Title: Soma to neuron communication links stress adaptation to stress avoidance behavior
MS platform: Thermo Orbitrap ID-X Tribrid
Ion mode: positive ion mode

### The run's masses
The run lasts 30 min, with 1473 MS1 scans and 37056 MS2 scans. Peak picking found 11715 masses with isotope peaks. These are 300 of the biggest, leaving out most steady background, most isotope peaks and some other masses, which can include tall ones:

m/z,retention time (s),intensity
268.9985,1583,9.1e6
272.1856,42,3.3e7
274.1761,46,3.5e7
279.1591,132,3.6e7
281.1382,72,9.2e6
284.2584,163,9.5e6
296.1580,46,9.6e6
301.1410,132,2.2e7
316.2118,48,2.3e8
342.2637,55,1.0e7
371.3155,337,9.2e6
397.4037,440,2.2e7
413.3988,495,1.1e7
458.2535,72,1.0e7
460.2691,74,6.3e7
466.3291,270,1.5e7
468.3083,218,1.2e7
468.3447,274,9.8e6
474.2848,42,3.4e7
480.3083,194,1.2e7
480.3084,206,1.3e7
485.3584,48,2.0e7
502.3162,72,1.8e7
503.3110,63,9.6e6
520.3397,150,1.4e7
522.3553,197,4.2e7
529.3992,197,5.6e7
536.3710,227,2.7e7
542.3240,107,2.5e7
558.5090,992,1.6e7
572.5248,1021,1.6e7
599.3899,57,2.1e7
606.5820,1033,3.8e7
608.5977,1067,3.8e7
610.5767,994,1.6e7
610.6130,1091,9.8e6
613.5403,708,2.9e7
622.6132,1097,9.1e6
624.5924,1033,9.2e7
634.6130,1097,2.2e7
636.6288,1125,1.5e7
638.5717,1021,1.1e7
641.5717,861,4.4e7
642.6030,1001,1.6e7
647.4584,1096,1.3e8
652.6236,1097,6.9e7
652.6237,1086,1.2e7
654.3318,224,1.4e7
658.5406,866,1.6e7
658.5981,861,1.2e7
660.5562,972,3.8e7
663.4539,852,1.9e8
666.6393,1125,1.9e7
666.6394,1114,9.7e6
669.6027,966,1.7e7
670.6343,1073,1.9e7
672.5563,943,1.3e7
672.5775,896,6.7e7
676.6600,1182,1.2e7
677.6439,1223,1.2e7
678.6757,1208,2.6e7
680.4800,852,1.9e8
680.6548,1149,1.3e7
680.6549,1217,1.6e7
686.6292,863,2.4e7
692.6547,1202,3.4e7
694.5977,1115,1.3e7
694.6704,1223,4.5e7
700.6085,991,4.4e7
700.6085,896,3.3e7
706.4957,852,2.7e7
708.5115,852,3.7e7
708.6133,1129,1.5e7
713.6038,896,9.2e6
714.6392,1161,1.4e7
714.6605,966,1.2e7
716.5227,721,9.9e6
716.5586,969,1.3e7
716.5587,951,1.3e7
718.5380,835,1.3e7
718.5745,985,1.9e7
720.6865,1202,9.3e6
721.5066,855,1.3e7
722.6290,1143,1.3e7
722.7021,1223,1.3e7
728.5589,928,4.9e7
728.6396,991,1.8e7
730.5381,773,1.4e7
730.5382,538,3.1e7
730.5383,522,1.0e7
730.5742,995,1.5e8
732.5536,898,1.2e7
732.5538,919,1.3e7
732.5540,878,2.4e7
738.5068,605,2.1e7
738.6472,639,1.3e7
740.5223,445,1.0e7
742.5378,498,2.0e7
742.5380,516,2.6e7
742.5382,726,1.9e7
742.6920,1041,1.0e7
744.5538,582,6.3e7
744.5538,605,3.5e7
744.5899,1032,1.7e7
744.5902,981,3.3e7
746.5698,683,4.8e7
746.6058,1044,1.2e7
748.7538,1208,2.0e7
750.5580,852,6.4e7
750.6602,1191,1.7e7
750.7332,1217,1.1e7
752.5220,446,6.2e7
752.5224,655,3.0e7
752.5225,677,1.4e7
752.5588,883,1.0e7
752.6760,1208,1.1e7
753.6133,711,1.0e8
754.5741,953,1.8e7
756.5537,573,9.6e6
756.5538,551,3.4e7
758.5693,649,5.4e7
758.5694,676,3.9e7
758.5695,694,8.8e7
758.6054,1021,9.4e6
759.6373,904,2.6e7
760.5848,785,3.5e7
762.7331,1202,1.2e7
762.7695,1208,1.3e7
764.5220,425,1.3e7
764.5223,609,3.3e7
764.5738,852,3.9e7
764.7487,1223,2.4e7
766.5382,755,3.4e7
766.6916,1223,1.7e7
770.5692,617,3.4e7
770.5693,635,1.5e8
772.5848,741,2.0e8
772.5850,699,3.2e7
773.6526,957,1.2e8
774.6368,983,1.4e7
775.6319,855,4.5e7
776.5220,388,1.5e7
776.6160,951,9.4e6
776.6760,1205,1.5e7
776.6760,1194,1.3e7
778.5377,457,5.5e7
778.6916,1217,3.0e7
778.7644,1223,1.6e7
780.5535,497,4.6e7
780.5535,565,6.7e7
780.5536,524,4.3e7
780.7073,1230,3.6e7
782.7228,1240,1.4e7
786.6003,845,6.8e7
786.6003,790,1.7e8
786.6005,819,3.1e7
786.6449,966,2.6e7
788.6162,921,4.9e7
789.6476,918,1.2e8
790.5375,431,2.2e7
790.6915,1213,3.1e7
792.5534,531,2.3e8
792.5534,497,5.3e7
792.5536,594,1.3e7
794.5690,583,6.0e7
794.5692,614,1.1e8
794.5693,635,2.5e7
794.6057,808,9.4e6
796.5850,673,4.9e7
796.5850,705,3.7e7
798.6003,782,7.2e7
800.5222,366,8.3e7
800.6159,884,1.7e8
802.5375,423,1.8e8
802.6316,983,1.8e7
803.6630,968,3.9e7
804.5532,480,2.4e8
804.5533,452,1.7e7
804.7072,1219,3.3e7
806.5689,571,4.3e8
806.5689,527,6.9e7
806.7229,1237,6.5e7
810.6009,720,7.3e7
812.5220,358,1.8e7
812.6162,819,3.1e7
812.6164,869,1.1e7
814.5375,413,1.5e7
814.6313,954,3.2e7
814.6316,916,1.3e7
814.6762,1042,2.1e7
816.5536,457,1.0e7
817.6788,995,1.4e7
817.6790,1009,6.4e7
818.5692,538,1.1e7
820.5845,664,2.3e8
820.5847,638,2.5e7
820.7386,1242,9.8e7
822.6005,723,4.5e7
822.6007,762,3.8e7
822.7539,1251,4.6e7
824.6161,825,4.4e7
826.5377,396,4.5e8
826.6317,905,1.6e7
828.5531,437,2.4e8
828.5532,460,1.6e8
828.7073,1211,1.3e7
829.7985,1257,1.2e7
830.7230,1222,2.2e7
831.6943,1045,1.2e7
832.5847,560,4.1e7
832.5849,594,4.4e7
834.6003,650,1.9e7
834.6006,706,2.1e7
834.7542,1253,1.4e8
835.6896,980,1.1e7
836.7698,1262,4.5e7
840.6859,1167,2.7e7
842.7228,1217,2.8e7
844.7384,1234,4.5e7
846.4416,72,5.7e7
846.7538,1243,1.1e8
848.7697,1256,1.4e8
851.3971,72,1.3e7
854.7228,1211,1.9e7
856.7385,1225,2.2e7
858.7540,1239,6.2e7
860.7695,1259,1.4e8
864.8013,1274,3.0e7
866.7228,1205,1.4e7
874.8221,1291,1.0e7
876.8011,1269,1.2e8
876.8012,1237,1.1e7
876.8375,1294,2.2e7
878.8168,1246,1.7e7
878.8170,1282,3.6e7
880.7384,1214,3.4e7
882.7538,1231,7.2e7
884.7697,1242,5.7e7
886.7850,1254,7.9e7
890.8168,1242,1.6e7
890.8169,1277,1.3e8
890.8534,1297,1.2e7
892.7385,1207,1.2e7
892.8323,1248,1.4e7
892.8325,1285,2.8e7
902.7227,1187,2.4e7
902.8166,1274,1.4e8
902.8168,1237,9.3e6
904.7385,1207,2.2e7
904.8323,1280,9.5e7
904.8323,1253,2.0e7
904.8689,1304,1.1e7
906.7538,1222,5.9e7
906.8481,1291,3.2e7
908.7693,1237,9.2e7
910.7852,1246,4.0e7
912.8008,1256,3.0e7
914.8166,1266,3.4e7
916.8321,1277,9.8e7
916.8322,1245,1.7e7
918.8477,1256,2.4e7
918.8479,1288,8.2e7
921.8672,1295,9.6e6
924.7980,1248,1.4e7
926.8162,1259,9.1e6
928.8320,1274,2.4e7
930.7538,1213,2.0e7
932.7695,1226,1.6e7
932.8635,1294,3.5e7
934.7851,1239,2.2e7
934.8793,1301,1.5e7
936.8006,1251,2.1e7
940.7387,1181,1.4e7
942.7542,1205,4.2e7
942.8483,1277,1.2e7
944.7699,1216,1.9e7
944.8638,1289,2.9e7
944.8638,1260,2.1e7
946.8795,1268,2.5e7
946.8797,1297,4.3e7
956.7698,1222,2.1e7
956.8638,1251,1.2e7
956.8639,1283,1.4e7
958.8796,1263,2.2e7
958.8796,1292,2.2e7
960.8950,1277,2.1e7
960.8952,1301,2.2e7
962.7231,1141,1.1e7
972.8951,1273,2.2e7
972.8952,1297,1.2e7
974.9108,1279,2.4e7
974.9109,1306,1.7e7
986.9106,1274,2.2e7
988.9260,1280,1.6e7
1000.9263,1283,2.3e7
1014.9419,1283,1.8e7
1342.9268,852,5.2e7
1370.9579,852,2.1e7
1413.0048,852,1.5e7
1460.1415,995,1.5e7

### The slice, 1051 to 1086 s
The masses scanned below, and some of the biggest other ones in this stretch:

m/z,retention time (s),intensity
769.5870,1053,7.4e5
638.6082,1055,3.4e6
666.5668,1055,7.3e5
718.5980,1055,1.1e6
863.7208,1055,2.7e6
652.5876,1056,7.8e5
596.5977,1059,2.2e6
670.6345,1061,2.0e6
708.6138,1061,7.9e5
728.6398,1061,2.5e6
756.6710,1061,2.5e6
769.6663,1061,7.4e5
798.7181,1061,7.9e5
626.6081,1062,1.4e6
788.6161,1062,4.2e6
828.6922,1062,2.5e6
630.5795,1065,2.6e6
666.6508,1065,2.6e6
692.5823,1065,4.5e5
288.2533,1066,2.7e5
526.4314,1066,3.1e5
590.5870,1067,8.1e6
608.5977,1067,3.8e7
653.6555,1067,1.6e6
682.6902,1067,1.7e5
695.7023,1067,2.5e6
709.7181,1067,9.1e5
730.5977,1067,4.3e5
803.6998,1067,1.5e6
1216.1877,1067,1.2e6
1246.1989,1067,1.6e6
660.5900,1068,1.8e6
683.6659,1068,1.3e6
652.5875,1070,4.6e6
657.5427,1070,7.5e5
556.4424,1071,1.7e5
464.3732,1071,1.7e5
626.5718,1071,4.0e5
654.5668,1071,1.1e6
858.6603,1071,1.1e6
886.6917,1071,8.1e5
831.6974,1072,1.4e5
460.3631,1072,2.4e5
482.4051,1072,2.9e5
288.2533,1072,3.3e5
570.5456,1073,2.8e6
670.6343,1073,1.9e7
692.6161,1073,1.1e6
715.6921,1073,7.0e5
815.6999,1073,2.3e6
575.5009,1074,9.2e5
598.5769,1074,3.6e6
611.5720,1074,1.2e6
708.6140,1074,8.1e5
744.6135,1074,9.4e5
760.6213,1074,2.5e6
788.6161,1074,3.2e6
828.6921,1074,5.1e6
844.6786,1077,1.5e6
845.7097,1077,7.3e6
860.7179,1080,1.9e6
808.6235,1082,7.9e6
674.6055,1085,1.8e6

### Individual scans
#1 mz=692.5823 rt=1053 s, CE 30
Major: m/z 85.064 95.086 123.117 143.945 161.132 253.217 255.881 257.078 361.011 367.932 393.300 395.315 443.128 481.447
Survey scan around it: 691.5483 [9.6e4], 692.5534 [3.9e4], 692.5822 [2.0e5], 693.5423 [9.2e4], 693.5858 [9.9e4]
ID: Tentative composition C42H78NO6+.
Assigned peaks:
- 85.064 C5H9O+
- 95.086 C7H11+
- 123.117 C9H15+
- 161.132 C12H17+
- 253.217 C16H29O2+
- 393.300 C24H41O4+
- 395.315 C24H43O4+

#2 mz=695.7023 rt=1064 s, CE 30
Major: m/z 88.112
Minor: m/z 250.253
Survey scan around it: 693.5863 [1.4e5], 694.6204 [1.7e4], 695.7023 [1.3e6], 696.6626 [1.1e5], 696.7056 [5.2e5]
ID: Level 4: C44H90N2O3 | [M+H]+.
Assigned peaks:
- 88.112 C5H14N+

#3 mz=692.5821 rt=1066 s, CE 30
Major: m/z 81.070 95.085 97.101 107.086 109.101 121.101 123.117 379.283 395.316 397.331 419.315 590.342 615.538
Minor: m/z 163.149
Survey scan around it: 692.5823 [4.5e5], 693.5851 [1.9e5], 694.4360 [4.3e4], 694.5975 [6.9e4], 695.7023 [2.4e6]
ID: Tentative composition C42H78NO6+.
Assigned peaks:
- 81.070 C6H9+
- 95.085 C7H11+
- 97.101 C7H13+
- 107.086 C8H11+
- 109.101 C8H13+
- 121.101 C9H13+
- 123.117 C9H15+
- 379.283 C23H39O4+
- 397.331 C24H45O4+
- 419.315 C26H43O4+

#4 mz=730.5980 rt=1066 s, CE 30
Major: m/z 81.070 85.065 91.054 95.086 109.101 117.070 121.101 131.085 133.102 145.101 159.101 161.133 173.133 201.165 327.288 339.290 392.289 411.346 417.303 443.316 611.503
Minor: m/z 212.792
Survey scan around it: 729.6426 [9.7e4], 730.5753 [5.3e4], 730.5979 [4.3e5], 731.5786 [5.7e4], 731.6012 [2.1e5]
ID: Tentative composition C45H80NO6+.
Assigned peaks:
- 81.070 C6H9+
- 85.065 C5H9O+
- 91.054 C7H7+
- 95.086 C7H11+
- 109.101 C8H13+
- 117.070 C9H9+
- 121.101 C9H13+
- 131.085 C10H11+
- 133.102 C10H13+
- 145.101 C11H13+
- 159.101 C8H15O3+
- 161.133 C12H17+
- 173.133 C13H17+
- 327.288 C20H39O3+
- 411.346 C25H47O4+
- 443.316 C28H43O4+
- 611.503 C40H67O4+

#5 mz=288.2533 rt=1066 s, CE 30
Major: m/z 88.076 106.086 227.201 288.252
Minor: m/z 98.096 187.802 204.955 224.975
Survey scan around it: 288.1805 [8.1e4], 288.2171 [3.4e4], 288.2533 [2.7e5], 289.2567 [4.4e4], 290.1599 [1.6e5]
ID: [M+H]+ of C16H33NO3: Lauryl diethanolamide, CCCCCCCCCCCC(=O)N(CCO)CCO, or an isomer much like it. (p = 0.96).
Assigned peaks:
- 88.076 C4H10NO+
- 98.096 C6H12N+
- 106.086 C4H12NO2+
- 227.201 C14H27O2+
- 288.252 C16H34NO3+ precursor
Candidates for C16H33NO3 [M+H]+, with the chance of each:
- Lauryl diethanolamide, CCCCCCCCCCCC(=O)N(CCO)CCO, p=15%
- not listed, p=85%

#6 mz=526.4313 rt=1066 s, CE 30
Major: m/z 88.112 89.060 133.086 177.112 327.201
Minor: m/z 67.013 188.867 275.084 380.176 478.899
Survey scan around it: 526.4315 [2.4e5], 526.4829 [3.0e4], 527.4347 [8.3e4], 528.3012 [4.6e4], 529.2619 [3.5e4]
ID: Likely formula C27H56O8 ([M+NH4]+, ion C27H60NO8+). (p = 0.95). Class: Organooxygen compounds.
Assigned peaks:
- 327.201 C14H31O8+
Candidates for C27H56O8 [M+NH4]+, with the chance of each:
- CCCCCCCCCCCCCOCCOCCOCCOCCOCCOCCOCCO, p=19%
- CCCCCCCCCCCC(C)OCCOCCOCCOCCOCCOCCOCCO (in silico), p=10%
- not listed, p=71%

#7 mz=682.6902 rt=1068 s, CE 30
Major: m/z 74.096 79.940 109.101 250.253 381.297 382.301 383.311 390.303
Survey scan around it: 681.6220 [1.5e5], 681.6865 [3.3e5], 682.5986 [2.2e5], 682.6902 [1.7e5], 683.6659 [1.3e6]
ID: Fragments with one fitting formula: 109.101 C8H13+, 74.096 C4H12N+. The spectrum may be mixed.

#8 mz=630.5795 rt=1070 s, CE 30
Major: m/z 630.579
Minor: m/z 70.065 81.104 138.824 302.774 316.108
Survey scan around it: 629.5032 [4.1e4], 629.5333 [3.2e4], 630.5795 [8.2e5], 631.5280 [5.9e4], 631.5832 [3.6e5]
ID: Lipid Cer 39:1;O2 (C39H77NO3, [M+Na]+); chains and positions are not fixed. This ion alone may not settle the call. (p = 0.92).
Assigned peaks:
- 70.065 C4H8N+
- 630.579 C39H77NNaO3+ precursor

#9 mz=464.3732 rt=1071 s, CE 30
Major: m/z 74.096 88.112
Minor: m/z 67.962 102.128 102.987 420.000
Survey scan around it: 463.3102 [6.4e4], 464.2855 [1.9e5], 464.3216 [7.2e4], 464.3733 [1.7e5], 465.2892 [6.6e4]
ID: The ion is C28H50NO4+. (p = 0.98).
Assigned peaks:
- 74.096 C4H12N+
- 88.112 C5H14N+
- 102.128 C6H16N+

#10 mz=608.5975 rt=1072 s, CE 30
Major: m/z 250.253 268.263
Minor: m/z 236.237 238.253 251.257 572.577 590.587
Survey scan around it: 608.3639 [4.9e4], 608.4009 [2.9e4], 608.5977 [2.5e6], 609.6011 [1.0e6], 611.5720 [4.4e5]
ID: Comes out with scan 8, and the two masses fit one molecule, C39H77NO3, as [M+Na]+ there and [M+H]+ here. So this ion is probably C39H78NO3+.
Assigned peaks:
- 238.253 C16H32N+
- 250.253 C17H32N+
- 268.263 C17H34NO+
- 590.587 C39H76NO2+

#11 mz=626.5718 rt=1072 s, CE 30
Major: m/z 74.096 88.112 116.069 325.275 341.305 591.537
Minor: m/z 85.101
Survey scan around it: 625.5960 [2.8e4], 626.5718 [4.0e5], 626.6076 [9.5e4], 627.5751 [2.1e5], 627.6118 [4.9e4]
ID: The ion is C38H76NO5+. (p = 1.00).
Assigned peaks:
- 85.101 C6H13+
- 341.305 C21H41O3+

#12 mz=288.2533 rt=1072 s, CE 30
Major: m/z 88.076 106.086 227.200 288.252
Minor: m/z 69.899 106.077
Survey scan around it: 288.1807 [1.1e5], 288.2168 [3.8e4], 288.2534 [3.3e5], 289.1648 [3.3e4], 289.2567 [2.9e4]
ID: [M+H]+ of C16H33NO3: Lauryl diethanolamide, CCCCCCCCCCCC(=O)N(CCO)CCO, or an isomer much like it. (p = 0.98).
Assigned peaks:
- 88.076 C4H10NO+
- 106.077 C8H10+•
- 106.086 C4H12NO2+
- 227.200 C14H27O2+
- 288.252 C16H34NO3+ precursor
Candidates for C16H33NO3 [M+H]+, with the chance of each:
- Lauryl diethanolamide, CCCCCCCCCCCC(=O)N(CCO)CCO, p=16%
- not listed, p=84%

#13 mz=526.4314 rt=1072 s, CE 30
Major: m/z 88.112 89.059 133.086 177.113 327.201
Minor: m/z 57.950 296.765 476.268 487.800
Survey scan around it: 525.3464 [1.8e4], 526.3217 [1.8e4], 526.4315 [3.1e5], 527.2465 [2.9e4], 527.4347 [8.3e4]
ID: Likely formula C27H56O8 ([M+NH4]+, ion C27H60NO8+). (p = 0.96). Class: Organooxygen compounds.
Assigned peaks:
- 327.201 C14H31O8+
Candidates for C27H56O8 [M+NH4]+, with the chance of each:
- CCCCCCCCCCCCCOCCOCCOCCOCCOCCOCCOCCO, p=19%
- CCCCCCCCCCCC(C)OCCOCCOCCOCCOCCOCCOCCO (in silico), p=10%
- not listed, p=71%

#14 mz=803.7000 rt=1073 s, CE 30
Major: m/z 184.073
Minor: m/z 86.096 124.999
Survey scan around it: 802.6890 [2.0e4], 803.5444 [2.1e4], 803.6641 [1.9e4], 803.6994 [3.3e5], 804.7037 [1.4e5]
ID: Lipid: SM 41:0;O2 (C46H95N2O6P, [M+H]+).
Assigned peaks:
- 184.073 C5H15NO4P+

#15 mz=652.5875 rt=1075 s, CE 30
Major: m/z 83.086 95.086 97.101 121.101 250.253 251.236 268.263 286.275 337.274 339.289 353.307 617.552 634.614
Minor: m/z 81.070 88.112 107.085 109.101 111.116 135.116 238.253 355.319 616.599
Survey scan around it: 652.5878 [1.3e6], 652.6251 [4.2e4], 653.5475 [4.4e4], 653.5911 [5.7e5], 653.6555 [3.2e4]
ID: The ion is C40H78NO5+. (p = 1.00).
Assigned peaks:
- 81.070 C6H9+
- 83.086 C6H11+
- 95.086 C7H11+
- 97.101 C7H13+
- 107.085 C8H11+
- 109.101 C8H13+
- 111.116 C8H15+
- 121.101 C9H13+
- 135.116 C10H15+
- 238.253 C16H32N+
- 250.253 C17H32N+
- 251.236 C17H31O+
- 268.263 C17H34NO+
- 337.274 C21H37O3+
- 339.289 C21H39O3+
- 353.307 C25H39N+•

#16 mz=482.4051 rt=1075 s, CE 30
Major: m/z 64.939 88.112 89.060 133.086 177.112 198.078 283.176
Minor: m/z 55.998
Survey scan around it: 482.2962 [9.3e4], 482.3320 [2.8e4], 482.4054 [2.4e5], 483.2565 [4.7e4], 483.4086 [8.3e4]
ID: The ion is C25H56NO7+. (p = 0.98).
Assigned peaks:
- 283.176 C12H27O7+

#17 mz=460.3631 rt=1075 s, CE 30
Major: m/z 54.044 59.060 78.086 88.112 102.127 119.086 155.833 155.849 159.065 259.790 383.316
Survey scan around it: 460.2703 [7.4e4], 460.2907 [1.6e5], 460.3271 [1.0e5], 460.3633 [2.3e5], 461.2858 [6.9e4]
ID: The ion is C25H50NO6+. (p = 0.96).
Assigned peaks:
- 119.086 C9H11+
- 159.065 C7H11O4+
- 383.316 C23H43O4+

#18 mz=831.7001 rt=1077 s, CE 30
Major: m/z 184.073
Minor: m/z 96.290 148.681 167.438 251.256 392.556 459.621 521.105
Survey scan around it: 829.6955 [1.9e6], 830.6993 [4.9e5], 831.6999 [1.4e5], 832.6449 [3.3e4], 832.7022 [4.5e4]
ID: Probably PC O-40:1, C48H96NO7P, as [M+H]+. The selected precursor is its M+1 isotope peak. (p = 0.77)

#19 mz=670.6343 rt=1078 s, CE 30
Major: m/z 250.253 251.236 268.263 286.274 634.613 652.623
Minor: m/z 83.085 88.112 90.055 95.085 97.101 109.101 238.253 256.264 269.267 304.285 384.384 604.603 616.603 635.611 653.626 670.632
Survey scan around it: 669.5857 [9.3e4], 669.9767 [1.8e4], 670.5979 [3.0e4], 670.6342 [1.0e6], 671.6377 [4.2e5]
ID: Likely formula C41H83NO5 ([M+H]+, ion C41H84NO5+). (p = 0.99).
Assigned peaks:
- 238.253 C16H32N+
- 250.253 C17H32N+
- 251.236 C17H31O+
- 268.263 C17H34NO+
- 286.274 C17H36NO2+
- 384.384 C24H50NO2+
- 616.603 C41H78NO2+
- 634.613 C41H80NO3+
- 652.623 C41H82NO4+
- 670.632 C41H84NO5+ precursor

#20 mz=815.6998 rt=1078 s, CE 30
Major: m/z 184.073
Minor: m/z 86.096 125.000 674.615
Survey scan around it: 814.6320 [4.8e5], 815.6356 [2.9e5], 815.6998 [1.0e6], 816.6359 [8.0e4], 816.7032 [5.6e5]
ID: sphingomyelin; SM 42:1;O2; C47H95N2O6P; [M+H]+.
Assigned peaks:
- 184.073 C5H15NO4P+

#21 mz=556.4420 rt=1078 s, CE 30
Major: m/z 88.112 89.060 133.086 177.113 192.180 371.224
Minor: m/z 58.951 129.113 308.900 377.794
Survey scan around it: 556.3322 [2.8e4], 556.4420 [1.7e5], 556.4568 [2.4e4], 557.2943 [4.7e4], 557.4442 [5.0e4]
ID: The ion is C28H62NO9+. (p = 0.92).
Assigned peaks:
- 89.060 C4H9O2+
- 133.086 C6H13O3+
- 177.113 C8H17O4+

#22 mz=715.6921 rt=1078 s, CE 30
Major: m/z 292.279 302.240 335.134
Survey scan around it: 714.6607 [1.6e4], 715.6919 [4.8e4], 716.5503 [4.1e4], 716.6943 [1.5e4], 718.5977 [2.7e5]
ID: Tentative composition C43H91N2O5+. This scan alone may not settle the call.

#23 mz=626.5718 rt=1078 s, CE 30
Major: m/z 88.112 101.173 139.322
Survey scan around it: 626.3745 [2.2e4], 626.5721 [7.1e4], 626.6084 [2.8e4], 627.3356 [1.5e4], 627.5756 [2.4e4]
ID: The ion is C38H76NO5+. This scan alone may not settle the call. Some main peaks are unassigned, so the spectrum may be mixed. The spectrum may be mixed.

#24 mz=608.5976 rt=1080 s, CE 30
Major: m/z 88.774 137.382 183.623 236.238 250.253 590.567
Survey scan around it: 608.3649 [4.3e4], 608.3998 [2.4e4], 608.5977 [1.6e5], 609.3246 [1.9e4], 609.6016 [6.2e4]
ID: Elutes with scan 8, and together they fit one molecule, C39H77NO3, as [M+Na]+ there and [M+H]+ here. Probably Cer 39:1;O2, C39H77NO3, as [M+H]+.

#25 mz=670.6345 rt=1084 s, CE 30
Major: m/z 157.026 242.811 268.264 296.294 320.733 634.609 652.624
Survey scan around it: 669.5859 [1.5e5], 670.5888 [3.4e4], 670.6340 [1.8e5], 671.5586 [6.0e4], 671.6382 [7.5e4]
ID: Likely formula C41H83NO5 ([M+H]+, ion C41H84NO5+). (p = 0.97).
Assigned peaks:
- 296.294 C19H38NO+
- 652.624 C41H82NO4+

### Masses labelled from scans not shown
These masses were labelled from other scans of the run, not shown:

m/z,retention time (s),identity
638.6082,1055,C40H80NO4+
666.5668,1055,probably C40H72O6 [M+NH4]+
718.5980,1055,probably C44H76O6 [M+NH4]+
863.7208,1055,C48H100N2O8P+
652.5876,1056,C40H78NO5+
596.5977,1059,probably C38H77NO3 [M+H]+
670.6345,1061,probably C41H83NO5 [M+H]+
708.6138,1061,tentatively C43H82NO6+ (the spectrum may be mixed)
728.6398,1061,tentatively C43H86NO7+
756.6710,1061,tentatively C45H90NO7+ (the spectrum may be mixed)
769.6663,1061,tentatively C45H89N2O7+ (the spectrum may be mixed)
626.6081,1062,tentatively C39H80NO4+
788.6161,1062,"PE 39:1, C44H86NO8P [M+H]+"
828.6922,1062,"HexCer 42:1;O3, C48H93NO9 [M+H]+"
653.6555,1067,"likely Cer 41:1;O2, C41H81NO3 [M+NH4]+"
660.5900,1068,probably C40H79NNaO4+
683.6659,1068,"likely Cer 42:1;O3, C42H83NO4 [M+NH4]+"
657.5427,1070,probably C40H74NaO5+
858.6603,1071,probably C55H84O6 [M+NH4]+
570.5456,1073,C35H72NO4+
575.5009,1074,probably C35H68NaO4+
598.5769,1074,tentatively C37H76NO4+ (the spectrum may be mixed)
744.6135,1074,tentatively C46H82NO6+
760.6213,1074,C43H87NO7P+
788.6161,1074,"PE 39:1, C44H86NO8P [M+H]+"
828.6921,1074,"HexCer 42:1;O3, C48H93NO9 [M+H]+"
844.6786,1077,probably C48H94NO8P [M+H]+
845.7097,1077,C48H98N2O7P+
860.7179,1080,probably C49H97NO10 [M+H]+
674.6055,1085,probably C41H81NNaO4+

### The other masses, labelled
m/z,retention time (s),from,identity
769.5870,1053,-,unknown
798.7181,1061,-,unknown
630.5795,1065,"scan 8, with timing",probably [M+Na]+ of the molecule that gives 608.5977 (likely Cer 39:1;O2)
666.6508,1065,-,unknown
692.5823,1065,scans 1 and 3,tentatively C42H78NO6+
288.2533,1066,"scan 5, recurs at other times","Lauryl diethanolamide or an isomer, C16H33NO3 [M+H]+, usually a lab contaminant (perhaps background, or a peak's tail)"
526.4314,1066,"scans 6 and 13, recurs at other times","probably C27H56O8 [M+NH4]+ (perhaps background, or a peak's tail)"
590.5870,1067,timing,probably [M+H-H2O]+ of the molecule that gives 608.5977 (likely Cer 39:1;O2)
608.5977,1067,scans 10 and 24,"likely Cer 39:1;O2, C39H77NO3 [M+H]+"
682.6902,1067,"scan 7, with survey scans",probably an isotope peak of 681.6866
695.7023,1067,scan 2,probably C44H90N2O3 [M+H]+
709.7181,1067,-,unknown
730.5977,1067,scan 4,tentatively C45H80NO6+
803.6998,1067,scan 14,"SM 41:0;O2, C46H95N2O6P [M+H]+"
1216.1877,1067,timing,probably [2M+H]+ of the molecule that gives 608.5977 (likely Cer 39:1;O2)
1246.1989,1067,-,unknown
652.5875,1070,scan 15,C40H78NO5+
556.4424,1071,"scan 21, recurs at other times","C28H62NO9+ (perhaps background, or a peak's tail)"
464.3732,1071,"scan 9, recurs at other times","C28H50NO4+ (perhaps background, or a peak's tail)"
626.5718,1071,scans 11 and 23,C38H76NO5+
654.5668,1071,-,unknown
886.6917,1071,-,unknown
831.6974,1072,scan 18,perhaps an isotope peak of C48H97NO7P+
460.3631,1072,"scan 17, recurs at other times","C25H50NO6+ (perhaps background, or a peak's tail)"
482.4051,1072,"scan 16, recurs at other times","C25H56NO7+ (perhaps background, or a peak's tail)"
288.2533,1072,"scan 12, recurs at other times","Lauryl diethanolamide or an isomer, C16H33NO3 [M+H]+, usually a lab contaminant (perhaps background, or a peak's tail)"
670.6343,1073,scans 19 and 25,probably C41H83NO5 [M+H]+
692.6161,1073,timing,probably [M+Na]+ of the molecule that gives 670.6343 (C41H83NO5)
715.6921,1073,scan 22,tentatively C43H91N2O5+
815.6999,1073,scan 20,"SM 42:1;O2, C47H95N2O6P [M+H]+"
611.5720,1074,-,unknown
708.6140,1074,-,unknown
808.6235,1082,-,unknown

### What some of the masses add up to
- At 1067 s, 4 masses probably come from one molecule, likely Cer 39:1;O2 (C39H77NO3): 608.5977 [M+H]+, 630.5795 [M+Na]+, 590.5870 [M+H-H2O]+ and 1216.1877 [2M+H]+.
- At 1073 s, 2 masses probably come from one molecule, C41H83NO5: 670.6343 [M+H]+ and 692.6161 [M+Na]+.